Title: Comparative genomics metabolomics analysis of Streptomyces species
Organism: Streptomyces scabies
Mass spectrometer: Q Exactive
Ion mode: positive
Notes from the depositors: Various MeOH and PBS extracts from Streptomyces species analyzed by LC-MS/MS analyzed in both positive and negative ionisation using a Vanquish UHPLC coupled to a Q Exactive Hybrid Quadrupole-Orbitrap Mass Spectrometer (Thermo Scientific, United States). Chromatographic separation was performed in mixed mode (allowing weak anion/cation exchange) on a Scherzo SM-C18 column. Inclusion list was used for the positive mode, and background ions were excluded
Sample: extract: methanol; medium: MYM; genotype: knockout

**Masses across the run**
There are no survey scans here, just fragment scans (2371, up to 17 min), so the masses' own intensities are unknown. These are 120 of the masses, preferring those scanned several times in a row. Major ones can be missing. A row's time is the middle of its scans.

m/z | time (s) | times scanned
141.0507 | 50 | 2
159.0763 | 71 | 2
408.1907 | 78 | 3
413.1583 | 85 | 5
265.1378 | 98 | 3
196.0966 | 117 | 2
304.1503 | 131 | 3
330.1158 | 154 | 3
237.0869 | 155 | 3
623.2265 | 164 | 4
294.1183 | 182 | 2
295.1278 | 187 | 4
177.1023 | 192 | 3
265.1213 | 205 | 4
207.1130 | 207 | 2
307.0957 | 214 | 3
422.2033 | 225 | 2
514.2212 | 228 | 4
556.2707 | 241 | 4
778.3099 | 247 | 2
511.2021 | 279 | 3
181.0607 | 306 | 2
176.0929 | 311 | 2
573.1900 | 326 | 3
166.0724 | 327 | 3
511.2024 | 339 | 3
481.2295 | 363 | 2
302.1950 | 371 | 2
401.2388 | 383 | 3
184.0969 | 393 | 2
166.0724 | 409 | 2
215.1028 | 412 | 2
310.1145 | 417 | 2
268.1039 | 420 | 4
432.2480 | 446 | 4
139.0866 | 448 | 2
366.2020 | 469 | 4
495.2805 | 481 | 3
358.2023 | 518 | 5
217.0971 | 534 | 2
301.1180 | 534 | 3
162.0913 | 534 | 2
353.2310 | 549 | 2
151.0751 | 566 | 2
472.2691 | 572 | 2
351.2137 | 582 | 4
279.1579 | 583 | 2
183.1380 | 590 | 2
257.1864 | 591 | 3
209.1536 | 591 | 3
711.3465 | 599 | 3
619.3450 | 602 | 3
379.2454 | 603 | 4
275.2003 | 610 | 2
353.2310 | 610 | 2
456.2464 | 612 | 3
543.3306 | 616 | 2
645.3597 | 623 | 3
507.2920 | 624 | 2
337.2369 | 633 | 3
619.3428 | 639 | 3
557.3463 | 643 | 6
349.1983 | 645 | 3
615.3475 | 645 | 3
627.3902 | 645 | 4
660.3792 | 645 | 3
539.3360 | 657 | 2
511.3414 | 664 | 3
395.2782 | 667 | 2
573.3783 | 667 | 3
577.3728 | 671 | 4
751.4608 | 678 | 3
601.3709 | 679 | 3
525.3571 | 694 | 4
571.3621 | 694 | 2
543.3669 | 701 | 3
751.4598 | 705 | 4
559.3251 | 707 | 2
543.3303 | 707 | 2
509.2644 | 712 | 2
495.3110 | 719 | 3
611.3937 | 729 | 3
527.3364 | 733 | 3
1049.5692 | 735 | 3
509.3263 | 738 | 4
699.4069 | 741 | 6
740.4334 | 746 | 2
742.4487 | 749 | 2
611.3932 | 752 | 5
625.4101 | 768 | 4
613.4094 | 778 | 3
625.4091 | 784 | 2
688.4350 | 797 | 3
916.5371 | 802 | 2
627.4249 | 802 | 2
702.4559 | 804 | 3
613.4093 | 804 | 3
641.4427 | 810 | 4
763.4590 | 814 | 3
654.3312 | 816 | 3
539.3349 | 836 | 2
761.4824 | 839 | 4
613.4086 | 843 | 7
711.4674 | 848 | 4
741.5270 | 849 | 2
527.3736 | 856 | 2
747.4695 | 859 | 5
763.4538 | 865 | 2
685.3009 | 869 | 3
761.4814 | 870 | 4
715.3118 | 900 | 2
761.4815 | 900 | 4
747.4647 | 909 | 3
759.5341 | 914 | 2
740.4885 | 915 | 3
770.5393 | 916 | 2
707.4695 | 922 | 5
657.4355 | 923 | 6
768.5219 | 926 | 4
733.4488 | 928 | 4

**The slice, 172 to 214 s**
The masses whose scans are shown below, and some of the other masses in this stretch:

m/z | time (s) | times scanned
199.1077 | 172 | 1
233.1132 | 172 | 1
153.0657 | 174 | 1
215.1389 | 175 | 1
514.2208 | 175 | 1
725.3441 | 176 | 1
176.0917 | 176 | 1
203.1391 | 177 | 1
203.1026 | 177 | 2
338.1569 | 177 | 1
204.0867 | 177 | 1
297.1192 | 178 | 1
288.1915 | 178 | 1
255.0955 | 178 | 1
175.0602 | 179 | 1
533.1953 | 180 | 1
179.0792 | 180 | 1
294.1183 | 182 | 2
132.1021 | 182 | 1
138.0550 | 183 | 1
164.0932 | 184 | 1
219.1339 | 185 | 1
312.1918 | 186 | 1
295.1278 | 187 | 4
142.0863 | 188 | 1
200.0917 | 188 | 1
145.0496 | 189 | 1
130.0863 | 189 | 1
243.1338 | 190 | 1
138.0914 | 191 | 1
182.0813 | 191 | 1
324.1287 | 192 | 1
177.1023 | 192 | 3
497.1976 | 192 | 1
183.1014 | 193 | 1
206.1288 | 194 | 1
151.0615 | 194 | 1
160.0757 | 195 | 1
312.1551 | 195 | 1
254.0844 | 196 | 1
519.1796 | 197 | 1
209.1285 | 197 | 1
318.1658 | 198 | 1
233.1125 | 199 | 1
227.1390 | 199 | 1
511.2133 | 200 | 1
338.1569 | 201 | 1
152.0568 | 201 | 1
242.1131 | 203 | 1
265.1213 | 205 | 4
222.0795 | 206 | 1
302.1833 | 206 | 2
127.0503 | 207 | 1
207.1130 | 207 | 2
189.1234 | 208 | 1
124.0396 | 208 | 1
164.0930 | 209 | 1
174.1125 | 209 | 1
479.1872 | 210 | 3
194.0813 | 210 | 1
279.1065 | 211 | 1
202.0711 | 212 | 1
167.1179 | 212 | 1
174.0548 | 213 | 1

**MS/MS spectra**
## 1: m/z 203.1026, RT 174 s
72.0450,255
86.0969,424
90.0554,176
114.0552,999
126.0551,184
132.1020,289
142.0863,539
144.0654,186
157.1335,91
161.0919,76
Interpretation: The ion is C8H15N2O4+. (p = 1.00).
Assigned peaks:
- 72.0450 = C3H6NO+ (loss of C5H9NO3)
- 86.0969 = C5H12N+ (loss of C3H3NO4)
- 90.0554 = C3H8NO2+ (loss of C5H7NO2)
- 114.0552 = C5H8NO2+ (loss of C3H7NO2)
- 126.0551 = C6H8NO2+ (loss of C2H7NO2)
- 132.1020 = C6H14NO2+ (loss of C2HNO2)
- 142.0863 = C7H12NO2+ (loss of CH3NO2)
- 144.0654 = C6H10NO3+ (loss of C2H5NO)
- 161.0919 = C6H13N2O3+ (loss of C2H2O)
Chance of each structure for C8H14N2O4 [M+H]+:
- 2-[[(2S)-2-acetamidopropanoyl]amino]propanoic acid, CC(=O)NC(C)C(=O)NC(C)C(=O)O 0.12
- 2-(3-acetamidopropanoylamino)propanoic acid, CC(=O)NCCC(=O)NC(C)C(=O)O (in silico) 0.04
- something else 0.84

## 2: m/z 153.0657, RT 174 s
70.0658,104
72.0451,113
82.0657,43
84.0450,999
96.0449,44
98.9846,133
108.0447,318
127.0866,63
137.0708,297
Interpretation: The ion is C7H9N2O2+. (p = 0.99).
Assigned peaks:
- 70.0658 = C4H8N+ (loss of C3HNO2)
- 72.0451 = C3H6NO+ (loss of C4H3NO)
- 82.0657 = C5H8N+ (loss of C2HNO2)
- 84.0450 = C4H6NO+ (loss of C3H3NO)
- 96.0449 = C5H6NO+ (loss of C2H3NO)
- 108.0447 = C6H6NO+ (loss of CH3NO)

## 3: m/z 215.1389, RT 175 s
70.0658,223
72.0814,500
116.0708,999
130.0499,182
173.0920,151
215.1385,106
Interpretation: Ion C10H19N2O3+, likely [M+H]+ of C10H18N2O3; structure open. (p = 0.96). Class: Carboxylic acids and derivatives.
Assigned peaks:
- 70.0658 = C4H8N+ (loss of C6H11NO3)
- 72.0814 = C4H10N+ (loss of C6H9NO3)
- 116.0708 = C5H10NO2+ (loss of C5H9NO)
- 130.0499 = C5H8NO3+ (loss of C5H11N)
- 173.0920 = C7H13N2O3+ (loss of C3H6)
- 215.1385 = precursor

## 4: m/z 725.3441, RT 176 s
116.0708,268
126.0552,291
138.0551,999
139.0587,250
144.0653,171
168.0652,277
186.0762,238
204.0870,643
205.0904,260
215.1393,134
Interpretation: Fragments with one fitting formula: 144.0653 C6H10NO3+, 138.0551 C7H8NO2+, 126.0552 C6H8NO2+, 116.0708 C5H10NO2+. Formula: undetermined. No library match.

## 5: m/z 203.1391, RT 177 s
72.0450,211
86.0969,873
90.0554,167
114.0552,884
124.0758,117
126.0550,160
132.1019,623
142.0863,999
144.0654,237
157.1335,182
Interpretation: Ion C9H19N2O3+, likely [M+H]+ of C9H18N2O3; structure open. (p = 0.87).
Assigned peaks:
- 72.0450 = C3H6NO+ (loss of C6H13NO2)
- 86.0969 = C5H12N+ (loss of C4H7NO3)
- 90.0554 = C3H8NO2+ (loss of C6H11NO)
- 114.0552 = C5H8NO2+ (loss of C4H11NO)
- 124.0758 = C7H10NO+
- 126.0550 = C6H8NO2+
- 132.1019 = C6H14NO2+ (loss of C3H5NO)
- 142.0863 = C7H12NO2+ (loss of C2H7NO)
- 144.0654 = C6H10NO3+ (loss of C3H9N)
- 157.1335 = C8H17N2O+ (loss of CH2O2)

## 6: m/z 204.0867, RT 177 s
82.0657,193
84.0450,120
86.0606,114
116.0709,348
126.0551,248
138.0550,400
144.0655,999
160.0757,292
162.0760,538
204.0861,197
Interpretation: The ion is C8H14NO5+. (p = 1.00).
Assigned peaks:
- 82.0657 = C5H8N+ (loss of C3H6O5)
- 84.0450 = C4H6NO+ (loss of C4H8O4)
- 86.0606 = C4H8NO+ (loss of C4H6O4)
- 116.0709 = C5H10NO2+ (loss of C3H4O3)
- 126.0551 = C6H8NO2+ (loss of C2H6O3)
- 138.0550 = C7H8NO2+
- 144.0655 = C6H10NO3+ (loss of C2H4O2)
- 162.0760 = C6H12NO4+ (loss of C2H2O)
- 204.0861 = precursor

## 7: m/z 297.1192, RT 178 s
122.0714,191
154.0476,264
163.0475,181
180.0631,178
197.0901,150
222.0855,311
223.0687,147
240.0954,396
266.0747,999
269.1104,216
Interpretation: Fragments with one fitting formula: 122.0714 C6H8N3+. Formula: undetermined. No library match.

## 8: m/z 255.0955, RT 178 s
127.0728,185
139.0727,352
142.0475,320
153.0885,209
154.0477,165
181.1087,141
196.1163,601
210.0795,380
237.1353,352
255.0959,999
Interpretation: Formula: undetermined. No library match.

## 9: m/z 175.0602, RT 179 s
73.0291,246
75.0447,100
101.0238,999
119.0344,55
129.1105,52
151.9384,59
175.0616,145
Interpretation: The ion is C7H11O5+. (p = 0.99).
Assigned peaks:
- 73.0291 = C3H5O2+ (loss of C4H6O3)
- 75.0447 = C3H7O2+ (loss of C4H4O3)
- 101.0238 = C4H5O3+ (loss of C3H6O2)
- 119.0344 = C4H7O4+ (loss of C3H4O)
- 175.0616 = precursor

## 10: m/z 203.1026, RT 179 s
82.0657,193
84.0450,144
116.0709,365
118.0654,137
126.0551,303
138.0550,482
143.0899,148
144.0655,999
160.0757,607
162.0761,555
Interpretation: The ion is C8H15N2O4+. (p = 1.00).
Assigned peaks:
- 82.0657 = C5H8N+ (loss of C3H7NO4)
- 84.0450 = C4H6NO+ (loss of C4H9NO3)
- 116.0709 = C5H10NO2+ (loss of C3H5NO2)
- 126.0551 = C6H8NO2+ (loss of C2H7NO2)
- 138.0550 = C7H8NO2+
- 144.0655 = C6H10NO3+ (loss of C2H5NO)
- 162.0761 = C6H12NO4+ (loss of C2H3N)

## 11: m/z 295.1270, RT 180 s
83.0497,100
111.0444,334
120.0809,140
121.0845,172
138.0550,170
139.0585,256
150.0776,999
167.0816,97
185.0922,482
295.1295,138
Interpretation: Fragments with one fitting formula: 167.0816 C8H11N2O2+, 150.0776 C6H8N5+, 138.0550 C7H8NO2+, 120.0809 C8H10N+, 111.0444 C6H7O2+, 83.0497 C5H7O+. Formula: undetermined. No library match.

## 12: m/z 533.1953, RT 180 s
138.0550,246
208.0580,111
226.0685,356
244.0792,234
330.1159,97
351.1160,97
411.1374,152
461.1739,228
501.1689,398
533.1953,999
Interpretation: Ion C20H34N2NaO13+, likely [M+Na]+ of C20H34N2O13; structure open. (p = 0.99). Class: Organooxygen compounds.
Assigned peaks:
- 138.0550 = C7H8NO2+
- 208.0580 = C8H11NNaO4+
- 226.0685 = C8H13NNaO5+
- 244.0792 = C8H15NNaO6+
- 330.1159 = C12H21NNaO8+
- 351.1160 = C14H20N2NaO7+ (loss of C6H14O6)
- 411.1374 = C16H24N2NaO9+ (loss of C4H10O4)
- 461.1739 = C17H30N2NaO11+ (loss of C3H4O2)
- 501.1689 = C19H30N2NaO12+ (loss of CH4O)
- 533.1953 = precursor
Chance of each structure for C20H34N2O13 [M+Na]+:
- COC1OC(CO)C(OC2OC(CO)C(O)C(O)C2NC(C)=O)C(OC(C)C(=O)O)C1NC(C)=O (in silico) 0.18
- something else 0.82

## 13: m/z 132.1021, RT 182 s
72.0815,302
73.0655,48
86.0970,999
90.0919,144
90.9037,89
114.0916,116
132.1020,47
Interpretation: The ion is C6H14NO2+. (p = 1.00). Class: Carboxylic acids and derivatives. Possibly formed in the source.
Assigned peaks:
- 72.0815 = C4H10N+ (loss of C2H4O2)
- 73.0655 = C4H9O+ (loss of C2H5NO)
- 86.0970 = C5H12N+ (loss of CH2O2)
- 90.0919 = C4H12NO+ (loss of C2H2O)
- 114.0916 = C6H12NO+ (loss of H2O)
- 132.1020 = precursor

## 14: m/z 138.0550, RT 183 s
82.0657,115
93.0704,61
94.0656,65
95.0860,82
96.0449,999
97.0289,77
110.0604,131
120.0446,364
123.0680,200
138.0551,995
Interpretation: The ion is C7H8NO2+. (p = 1.00).
Assigned peaks:
- 82.0657 = C5H8N+ (loss of C2O2)
- 94.0656 = C6H8N+ (loss of CO2)
- 96.0449 = C5H6NO+ (loss of C2H2O)
- 97.0289 = C5H5O2+ (loss of C2H3N)
- 110.0604 = C6H8NO+ (loss of CO)
- 120.0446 = C7H6NO+ (loss of H2O)
- 138.0551 = precursor

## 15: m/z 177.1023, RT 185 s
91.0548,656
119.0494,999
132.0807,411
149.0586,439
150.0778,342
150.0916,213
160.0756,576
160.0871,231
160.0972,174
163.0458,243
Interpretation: Ion C10H13N2O+, likely [M+H]+ of C10H12N2O; structure open. (p = 0.92).
Assigned peaks:
- 91.0548 = C7H7+ (loss of C3H6N2O)
- 119.0494 = C8H7O+ (loss of C2H6N2)
- 132.0807 = C9H10N+ (loss of CH3NO)
- 150.0916 = C9H12NO+ (loss of HCN)
- 160.0756 = C10H10NO+ (loss of NH3)

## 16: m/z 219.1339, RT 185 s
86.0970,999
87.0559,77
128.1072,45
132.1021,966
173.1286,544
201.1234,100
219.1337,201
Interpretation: Ion C9H19N2O4+, likely [M+H]+ of C9H18N2O4; structure open. (p = 0.97). Class: Carboxylic acids and derivatives.
Assigned peaks:
- 86.0970 = C5H12N+ (loss of C4H7NO4)
- 87.0559 = C3H7N2O+ (loss of C6H12O3)
- 128.1072 = C7H14NO+ (loss of C2H5NO3)
- 132.1021 = C6H14NO2+ (loss of C3H5NO2)
- 173.1286 = C8H17N2O2+ (loss of CH2O2)
- 201.1234 = C9H17N2O3+ (loss of H2O)
- 219.1337 = precursor

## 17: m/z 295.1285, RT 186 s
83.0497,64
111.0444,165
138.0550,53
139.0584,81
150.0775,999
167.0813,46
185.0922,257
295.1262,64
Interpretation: Tentative composition C14H19N2O5+. A better scan would help confirm this.

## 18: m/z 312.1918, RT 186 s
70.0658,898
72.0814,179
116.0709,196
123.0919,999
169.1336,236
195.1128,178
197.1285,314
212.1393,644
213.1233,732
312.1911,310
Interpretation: Val-pro-pro, CC(C)C(N)C(=O)N1CCCC1C(=O)N1CCCC1C(=O)O or a close isomer (C15H25N3O4, [M+H]+). (p = 0.93). Class: Polypeptides.
Assigned peaks:
- 70.0658 = C4H8N+
- 72.0814 = C4H10N+
- 116.0709 = C5H10NO2+ (loss of C10H16N2O2)
- 123.0919 = C7H11N2+ (loss of C8H15NO4)
- 169.1336 = C9H17N2O+ (loss of C6H9NO3)
- 195.1128 = C10H15N2O2+ (loss of C5H11NO2)
- 197.1285 = C10H17N2O2+ (loss of C5H9NO2)
- 212.1393 = C10H18N3O2+ (loss of C5H8O2)
- 213.1233 = C10H17N2O3+ (loss of C5H9NO)
- 312.1911 = precursor

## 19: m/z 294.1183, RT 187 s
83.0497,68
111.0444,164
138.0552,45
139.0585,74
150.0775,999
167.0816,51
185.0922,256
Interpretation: The ion is C11H20NO8+. A better scan would help confirm this.

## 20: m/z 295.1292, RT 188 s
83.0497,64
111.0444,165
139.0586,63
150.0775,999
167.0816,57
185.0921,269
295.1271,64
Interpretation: Tentative composition C14H19N2O5+. A better scan would help confirm this.

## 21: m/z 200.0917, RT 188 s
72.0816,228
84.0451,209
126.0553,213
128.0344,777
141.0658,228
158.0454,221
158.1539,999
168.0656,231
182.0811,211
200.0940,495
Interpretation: The ion is C9H14NO4+. (p = 0.99).
Assigned peaks:
- 72.0816 = C4H10N+ (loss of C5H4O4)
- 84.0451 = C4H6NO+ (loss of C5H8O3)
- 126.0553 = C6H8NO2+ (loss of C3H6O2)
- 128.0344 = C5H6NO3+ (loss of C4H8O)
- 158.0454 = C6H8NO4+ (loss of C3H6)
- 168.0656 = C8H10NO3+ (loss of CH4O)
- 182.0811 = C9H12NO3+ (loss of H2O)
- 200.0940 = precursor

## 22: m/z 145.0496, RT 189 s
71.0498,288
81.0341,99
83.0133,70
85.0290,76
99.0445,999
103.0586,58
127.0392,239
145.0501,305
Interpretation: The ion is C6H9O4+. (p = 1.00).
Assigned peaks:
- 71.0498 = C4H7O+ (loss of C2H2O3)
- 81.0341 = C5H5O+ (loss of CH2O2 + H2O)
- 83.0133 = C4H3O2+ (loss of C2H6O2)
- 85.0290 = C4H5O2+ (loss of C2H4O2)
- 99.0445 = C5H7O2+ (loss of CH2O2)
- 127.0392 = C6H7O3+ (loss of H2O)
- 145.0501 = precursor

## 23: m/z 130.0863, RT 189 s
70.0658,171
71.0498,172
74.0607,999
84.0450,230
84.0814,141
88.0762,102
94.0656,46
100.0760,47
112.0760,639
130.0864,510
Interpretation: The ion is C6H12NO2+. (p = 1.00).
Assigned peaks:
- 70.0658 = C4H8N+ (loss of C2H4O2)
- 71.0498 = C4H7O+ (loss of C2H5NO)
- 74.0607 = C3H8NO+ (loss of C3H4O)
- 84.0450 = C4H6NO+ (loss of C2H6O)
- 84.0814 = C5H10N+ (loss of CH2O2)
- 88.0762 = C4H10NO+ (loss of C2H2O)
- 94.0656 = C6H8N+ (loss of 2 H2O)
- 100.0760 = C5H10NO+ (loss of CH2O)
- 112.0760 = C6H10NO+ (loss of H2O)
- 130.0864 = precursor

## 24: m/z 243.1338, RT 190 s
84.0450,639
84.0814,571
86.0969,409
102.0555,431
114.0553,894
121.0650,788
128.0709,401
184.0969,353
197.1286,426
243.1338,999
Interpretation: Ion C11H19N2O4+, likely [M+H]+ of C11H18N2O4; structure open. (p = 0.84).
Assigned peaks:
- 84.0450 = C4H6NO+ (loss of C7H13NO3)
- 84.0814 = C5H10N+ (loss of C6H9NO4)
- 86.0969 = C5H12N+ (loss of C6H7NO4)
- 102.0555 = C4H8NO2+ (loss of C7H11NO2)
- 114.0553 = C5H8NO2+ (loss of C6H11NO2)
- 121.0650 = C8H9O+ (loss of C3H10N2O3)
- 128.0709 = C6H10NO2+ (loss of C5H9NO2)
- 184.0969 = C9H14NO3+ (loss of C2H5NO)
- 197.1286 = C10H17N2O2+ (loss of CH2O2)
- 243.1338 = precursor

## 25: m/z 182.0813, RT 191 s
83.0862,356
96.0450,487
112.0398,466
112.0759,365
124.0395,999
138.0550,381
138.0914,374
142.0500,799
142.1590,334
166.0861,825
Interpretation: The ion is C9H12NO3+. (p = 0.98).
Assigned peaks:
- 83.0862 = C6H11+ (loss of C3HNO3)
- 96.0450 = C5H6NO+ (loss of C4H6O2)
- 112.0398 = C5H6NO2+ (loss of C4H6O)
- 112.0759 = C6H10NO+ (loss of C3H2O2)
- 124.0395 = C6H6NO2+ (loss of C3H6O)
- 138.0550 = C7H8NO2+ (loss of C2H4O)
- 138.0914 = C8H12NO+ (loss of CO2)
- 142.0500 = C6H8NO3+ (loss of C3H4)

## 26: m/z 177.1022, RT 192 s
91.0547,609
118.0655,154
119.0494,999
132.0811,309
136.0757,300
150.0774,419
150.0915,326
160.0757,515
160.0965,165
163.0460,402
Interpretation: The ion is C10H13N2O+. (p = 0.98).
Assigned peaks:
- 91.0547 = C7H7+ (loss of C3H6N2O)
- 118.0655 = C8H8N+ (loss of C2H5NO)
- 119.0494 = C8H7O+ (loss of C2H6N2)
- 132.0811 = C9H10N+ (loss of CH3NO)
- 136.0757 = C8H10NO+ (loss of C2H3N)
- 150.0915 = C9H12NO+ (loss of HCN)
- 160.0757 = C10H10NO+ (loss of NH3)

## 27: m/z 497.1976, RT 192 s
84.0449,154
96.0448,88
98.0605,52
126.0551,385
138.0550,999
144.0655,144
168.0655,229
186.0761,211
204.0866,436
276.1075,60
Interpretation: Level 2: (NAG)(NAM)-None | C19H32N2O13 | [M+H]+ | CC(=O)NC1C(OC2C(CO)OC(O)C(NC(C)=O)C2OC(C)C(=O)O)OC(CO)C(O)C1O.
Assigned peaks:
- 84.0449 = C4H6NO+
- 98.0605 = C5H8NO+
- 126.0551 = C6H8NO2+
- 138.0550 = C7H8NO2+
- 144.0655 = C6H10NO3+
- 168.0655 = C8H10NO3+
- 186.0761 = C8H12NO4+
- 204.0866 = C8H14NO5+ HexNAc oxonium
- 276.1075 = C11H18NO7+

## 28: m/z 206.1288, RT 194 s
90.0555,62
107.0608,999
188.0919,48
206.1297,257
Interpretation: Ion C11H16N3O+, likely [M+H]+ of C11H15N3O; structure open. (p = 0.72).
Assigned peaks:
- 107.0608 = C6H7N2+ (loss of C5H9NO)
- 206.1297 = precursor

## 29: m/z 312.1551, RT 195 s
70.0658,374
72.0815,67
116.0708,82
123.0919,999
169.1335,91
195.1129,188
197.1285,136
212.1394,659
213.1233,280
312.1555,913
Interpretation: Tentative composition C14H22N3O5+. This ion alone may not settle the call. (p = 0.87).
Assigned peaks:
- 70.0658 = C4H8N+
- 72.0815 = C4H10N+
- 116.0708 = C5H10NO2+ (loss of C9H12N2O3)
- 123.0919 = C7H11N2+ (loss of C7H11NO5)
- 169.1335 = C9H17N2O+ (loss of C5H5NO4)
- 195.1129 = C10H15N2O2+ (loss of C4H7NO3)
- 197.1285 = C10H17N2O2+ (loss of C4H5NO3)
- 212.1394 = C10H18N3O2+ (loss of C4H4O3)
- 213.1233 = C10H17N2O3+ (loss of C4H5NO2)
- 312.1555 = precursor

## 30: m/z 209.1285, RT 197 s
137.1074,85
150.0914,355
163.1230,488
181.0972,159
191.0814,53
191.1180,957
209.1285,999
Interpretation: The ion is C11H17N2O2+. (p = 0.99).
Assigned peaks:
- 137.1074 = C8H13N2+ (loss of C3H4O2)
- 150.0914 = C9H12NO+ (loss of C2H5NO)
- 163.1230 = C10H15N2+ (loss of CH2O2)
- 181.0972 = C9H13N2O2+ (loss of C2H4)
- 191.1180 = C11H15N2O+ (loss of H2O)
- 209.1285 = precursor

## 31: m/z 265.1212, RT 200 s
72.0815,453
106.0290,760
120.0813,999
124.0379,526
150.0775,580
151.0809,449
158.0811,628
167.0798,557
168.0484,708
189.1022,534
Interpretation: Tentatively CC(C)C(N)C(=O)NC(CC[S+](C)[O-])C(=O)O or a related isomer (C10H20N2O4S, [M+H]+). (p = 0.56). Class: Carboxylic acids and derivatives. A better scan would help confirm this.
Assigned peaks:
- 72.0815 = C4H10N+ (loss of C6H11NO4S)
- 106.0290 = C6H4NO+
- 120.0813 = C8H10N+
- 158.0811 = C7H12NO3+ (loss of C3H9NOS)
- 168.0484 = C8H10NOS+

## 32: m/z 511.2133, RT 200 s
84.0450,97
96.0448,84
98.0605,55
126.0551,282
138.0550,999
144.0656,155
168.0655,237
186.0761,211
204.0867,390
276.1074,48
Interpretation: The ion is C20H35N2O13+. (p = 1.00). Class: Organooxygen compounds.
Assigned peaks:
- 84.0450 = C4H6NO+
- 96.0448 = C5H6NO+
- 98.0605 = C5H8NO+
- 126.0551 = C6H8NO2+
- 138.0550 = C7H8NO2+
- 144.0656 = C6H10NO3+
- 168.0655 = C8H10NO3+
- 186.0761 = C8H12NO4+
- 204.0867 = C8H14NO5+
- 276.1074 = C11H18NO7+

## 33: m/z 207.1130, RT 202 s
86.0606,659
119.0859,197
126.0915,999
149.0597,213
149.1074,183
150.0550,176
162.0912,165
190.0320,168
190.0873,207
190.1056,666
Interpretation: Tentative composition C11H15N2O2+. (p = 0.77).
Assigned peaks:
- 86.0606 = C4H8NO+ (loss of C7H7NO)
- 119.0859 = C9H11+ (loss of C2H4N2O2)
- 126.0915 = C7H12NO+ (loss of C4H3NO)
- 149.0597 = C9H9O2+ (loss of C2H6N2)
- 149.1074 = C9H13N2+ (loss of C2H2O2)
- 150.0550 = C8H8NO2+ (loss of C3H7N)
- 162.0912 = C10H12NO+ (loss of CH3NO)
- 190.0873 = C11H12NO2+ (loss of NH3)

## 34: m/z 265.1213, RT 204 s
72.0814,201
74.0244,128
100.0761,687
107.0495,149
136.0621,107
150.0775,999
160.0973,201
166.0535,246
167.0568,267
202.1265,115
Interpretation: The ion is C10H21N2O4S+. (p = 0.96). Class: Carboxylic acids and derivatives. A better scan would help confirm this.
Assigned peaks:
- 72.0814 = C4H10N+ (loss of C6H11NO4S)
- 74.0244 = C2H4NO2+ (loss of C8H17NO2S)
- 100.0761 = C5H10NO+ (loss of C5H11NO3S)
- 107.0495 = C7H7O+
- 160.0973 = C7H14NO3+ (loss of C3H7NOS)
- 166.0535 = C5H12NO3S+ (loss of C5H9NO)

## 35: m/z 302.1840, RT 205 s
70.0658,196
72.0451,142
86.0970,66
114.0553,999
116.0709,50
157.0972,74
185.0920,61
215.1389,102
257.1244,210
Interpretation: Fragments with one fitting formula: 157.0972 C7H13N2O2+, 114.0553 C5H8NO2+, 86.0970 C5H12N+, 72.0451 C3H6NO+, 70.0658 C4H8N+. Possible markers: 70.0658 (proline immonium). Formula: undetermined. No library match.

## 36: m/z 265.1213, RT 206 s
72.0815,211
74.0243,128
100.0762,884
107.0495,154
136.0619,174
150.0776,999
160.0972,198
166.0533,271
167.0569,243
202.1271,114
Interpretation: The ion is C10H21N2O4S+. A better scan would help confirm this. (p = 0.97).
Assigned peaks:
- 72.0815 = C4H10N+ (loss of C6H11NO4S)
- 74.0243 = C2H4NO2+ (loss of C8H17NO2S)
- 100.0762 = C5H10NO+ (loss of C5H11NO3S)
- 107.0495 = C7H7O+
- 160.0972 = C7H14NO3+ (loss of C3H7NOS)
- 166.0533 = C5H12NO3S+ (loss of C5H9NO)

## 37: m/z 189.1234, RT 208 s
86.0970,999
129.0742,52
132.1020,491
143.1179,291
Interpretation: Ion C8H17N2O3+, likely [M+H]+ of C8H16N2O3; structure open. (p = 0.98). Class: Carboxylic acids and derivatives.
Assigned peaks:
- 86.0970 = C5H12N+ (loss of C3H5NO3)
- 132.1020 = C6H14NO2+ (loss of C2H3NO)
- 143.1179 = C7H15N2O+ (loss of CH2O2)
Chance of each structure for C8H16N2O3 [M+H]+:
- Gly-Ile, CCC(C)C(NC(=O)CN)C(=O)O 0.16
- Gly-Leu, CC(C)CC(NC(=O)CN)C(=O)O 0.12
- something else 0.72

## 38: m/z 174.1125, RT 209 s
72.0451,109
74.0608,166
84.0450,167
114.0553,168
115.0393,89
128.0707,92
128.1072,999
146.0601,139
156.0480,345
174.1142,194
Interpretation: Ion C8H16NO3+, likely [M+H]+ of C8H15NO3; structure open. (p = 0.92).
Assigned peaks:
- 72.0451 = C3H6NO+ (loss of C5H10O2)
- 74.0608 = C3H8NO+ (loss of C5H8O2)
- 84.0450 = C4H6NO+ (loss of C4H10O2)
- 114.0553 = C5H8NO2+ (loss of C3H8O)
- 115.0393 = C5H7O3+ (loss of C3H9N)
- 128.0707 = C6H10NO2+ (loss of C2H6O)
- 128.1072 = C7H14NO+ (loss of CH2O2)
- 174.1142 = precursor
Chance of each structure for C8H15NO3 [M+H]+:
- CC(=O)CC(C)NC(C)C(=O)O 0.15
- 3-methyl-2-(propanoylamino)butanoic acid, CCC(=O)NC(C(=O)O)C(C)C 0.12
- CC(O)C(NCC1CC1)C(=O)O (in silico) 0.03
- something else 0.70

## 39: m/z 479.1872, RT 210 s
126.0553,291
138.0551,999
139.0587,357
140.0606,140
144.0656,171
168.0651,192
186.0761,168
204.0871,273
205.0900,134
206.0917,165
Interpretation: [M+H-H2O]+ of C19H32N2O13; probably (NAG)(NAM)-None, CC(=O)NC1C(OC2C(CO)OC(O)C(NC(C)=O)C2OC(C)C(=O)O)OC(CO)C(O)C1O or a near isomer. (p = 0.78). Class: Organooxygen compounds.
Assigned peaks:
- 126.0553 = C6H8NO2+
- 138.0551 = C7H8NO2+
- 144.0656 = C6H10NO3+
- 168.0651 = C8H10NO3+
- 186.0761 = C8H12NO4+
- 204.0871 = C8H14NO5+
Chance of each structure:
- (NAG)(NAM)-None, CC(=O)NC1C(OC2C(CO)OC(O)C(NC(C)=O)C2OC(C)C(=O)O)OC(CO)C(O)C1O as [M+H-H2O]+ 0.12
- (NAG)(anNAM)-None, CC(=O)NC1C(OC2C3COC(O3)C(NC(C)=O)C2OC(C)C(=O)O)OC(CO)C(O)C1O as [M+H]+ 0.04
- something else 0.84

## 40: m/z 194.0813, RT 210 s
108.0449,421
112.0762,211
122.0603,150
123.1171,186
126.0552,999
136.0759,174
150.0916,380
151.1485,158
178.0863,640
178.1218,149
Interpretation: Ion C10H12NO3+, likely [M+H]+ of C10H11NO3; structure open. (p = 0.84).
Assigned peaks:
- 108.0449 = C6H6NO+ (loss of C4H6O2)
- 112.0762 = C6H10NO+ (loss of C4H2O2)
- 122.0603 = C7H8NO+ (loss of C3H4O2)
- 126.0552 = C6H8NO2+ (loss of C4H4O)
- 136.0759 = C8H10NO+ (loss of C2H2O2)
- 150.0916 = C9H12NO+ (loss of CO2)

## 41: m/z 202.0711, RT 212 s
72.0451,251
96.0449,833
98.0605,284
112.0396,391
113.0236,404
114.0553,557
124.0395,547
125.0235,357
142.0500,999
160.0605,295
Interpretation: The ion is C8H12NO5+. (p = 1.00).
Assigned peaks:
- 72.0451 = C3H6NO+ (loss of C5H6O4)
- 96.0449 = C5H6NO+ (loss of C3H6O4)
- 98.0605 = C5H8NO+ (loss of C3H4O4)
- 112.0396 = C5H6NO2+ (loss of C3H6O3)
- 113.0236 = C5H5O3+ (loss of C3H7NO2)
- 114.0553 = C5H8NO2+ (loss of C3H4O3)
- 124.0395 = C6H6NO2+ (loss of C2H6O3)
- 125.0235 = C6H5O3+ (loss of C2H7NO2)
- 142.0500 = C6H8NO3+ (loss of C2H4O2)
- 160.0605 = C6H10NO4+ (loss of C2H2O)

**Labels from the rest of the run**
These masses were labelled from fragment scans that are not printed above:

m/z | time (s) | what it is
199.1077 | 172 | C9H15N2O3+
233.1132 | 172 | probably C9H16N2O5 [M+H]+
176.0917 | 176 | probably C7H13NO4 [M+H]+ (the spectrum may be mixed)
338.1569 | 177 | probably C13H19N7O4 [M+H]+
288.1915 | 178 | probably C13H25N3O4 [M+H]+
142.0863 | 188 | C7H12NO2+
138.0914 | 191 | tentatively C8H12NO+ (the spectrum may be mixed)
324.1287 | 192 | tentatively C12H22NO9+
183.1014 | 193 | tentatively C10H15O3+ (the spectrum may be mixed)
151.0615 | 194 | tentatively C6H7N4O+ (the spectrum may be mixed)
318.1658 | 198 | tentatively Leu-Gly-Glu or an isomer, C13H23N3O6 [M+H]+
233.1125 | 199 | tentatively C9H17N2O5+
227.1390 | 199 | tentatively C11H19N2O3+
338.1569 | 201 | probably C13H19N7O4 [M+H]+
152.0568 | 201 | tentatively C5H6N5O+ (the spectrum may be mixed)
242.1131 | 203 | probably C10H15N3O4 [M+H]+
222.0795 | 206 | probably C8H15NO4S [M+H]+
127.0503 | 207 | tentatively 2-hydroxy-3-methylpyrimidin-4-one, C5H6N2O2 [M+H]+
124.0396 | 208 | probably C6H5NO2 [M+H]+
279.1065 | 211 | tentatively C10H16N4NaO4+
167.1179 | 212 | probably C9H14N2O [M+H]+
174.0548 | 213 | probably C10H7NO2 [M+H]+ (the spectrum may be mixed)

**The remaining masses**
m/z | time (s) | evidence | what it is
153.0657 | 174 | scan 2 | C7H9N2O2+
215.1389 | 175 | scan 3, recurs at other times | probably C10H18N2O3 [M+H]+ (perhaps background, or a peak's tail)
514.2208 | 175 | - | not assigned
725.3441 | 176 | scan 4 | not assigned
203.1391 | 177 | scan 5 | probably C9H18N2O3 [M+H]+
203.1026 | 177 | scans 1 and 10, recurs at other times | C8H15N2O4+ (perhaps background, or a peak's tail)
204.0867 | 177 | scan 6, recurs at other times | C8H14NO5+ (perhaps background, or a peak's tail)
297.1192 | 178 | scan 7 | not assigned
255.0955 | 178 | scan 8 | not assigned
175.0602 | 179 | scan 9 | C7H11O5+
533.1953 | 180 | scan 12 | probably C20H34N2O13 [M+Na]+
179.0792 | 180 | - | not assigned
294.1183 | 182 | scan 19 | probably C11H20NO8+
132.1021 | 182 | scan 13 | C6H14NO2+
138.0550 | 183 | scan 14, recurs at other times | C7H8NO2+ (perhaps background, or a peak's tail)
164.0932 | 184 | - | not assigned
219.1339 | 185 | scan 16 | probably C9H18N2O4 [M+H]+
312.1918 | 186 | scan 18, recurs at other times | Val-pro-pro or an isomer, C15H25N3O4 [M+H]+ (perhaps background, or a peak's tail)
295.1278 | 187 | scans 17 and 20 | tentatively C14H19N2O5+
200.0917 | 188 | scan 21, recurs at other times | C9H14NO4+ (perhaps background, or a peak's tail)
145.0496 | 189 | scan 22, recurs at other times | C6H9O4+ (perhaps background, or a peak's tail)
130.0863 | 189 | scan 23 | C6H12NO2+
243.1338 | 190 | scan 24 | probably C11H18N2O4 [M+H]+
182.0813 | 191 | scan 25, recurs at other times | C9H12NO3+ (perhaps background, or a peak's tail)
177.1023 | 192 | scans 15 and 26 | probably C10H12N2O [M+H]+
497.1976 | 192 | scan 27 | putatively (NAG)(NAM)-None, C19H32N2O13 [M+H]+
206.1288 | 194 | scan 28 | probably C11H15N3O [M+H]+
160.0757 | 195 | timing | probably [M+H-NH3]+ of the molecule that gives 177.1023 (C10H12N2O)
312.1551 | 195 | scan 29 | tentatively C14H22N3O5+
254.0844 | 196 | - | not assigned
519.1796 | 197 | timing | probably [M+Na]+ of the molecule that gives 497.1976 (putatively (NAG)(NAM)-None)
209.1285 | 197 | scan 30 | C11H17N2O2+
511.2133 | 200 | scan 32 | C20H35N2O13+
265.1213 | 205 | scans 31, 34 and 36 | tentatively CC(C)C(N)C(=O)NC(CC[S+](C)[O-])C(=O)O or an isomer, C10H20N2O4S [M+H]+
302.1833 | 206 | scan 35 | not assigned
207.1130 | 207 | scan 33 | tentatively C11H15N2O2+
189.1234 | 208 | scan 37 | probably C8H16N2O3 [M+H]+
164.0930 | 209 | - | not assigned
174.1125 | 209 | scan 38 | probably C8H15NO3 [M+H]+
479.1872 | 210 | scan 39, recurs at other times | likely (NAG)(NAM)-None or an isomer, C19H32N2O13 [M+H-H2O]+ (perhaps background, or a peak's tail)
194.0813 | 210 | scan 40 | probably C10H11NO3 [M+H]+
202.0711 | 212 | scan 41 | C8H12NO5+

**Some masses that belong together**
- At 192 s, 2 masses probably come from one molecule, C10H12N2O: 177.1023 [M+H]+ and 160.0757 [M+H-NH3]+.
- At 192 s, 2 masses probably come from one molecule, putatively (NAG)(NAM)-None (C19H32N2O13): 497.1976 [M+H]+ and 519.1796 [M+Na]+.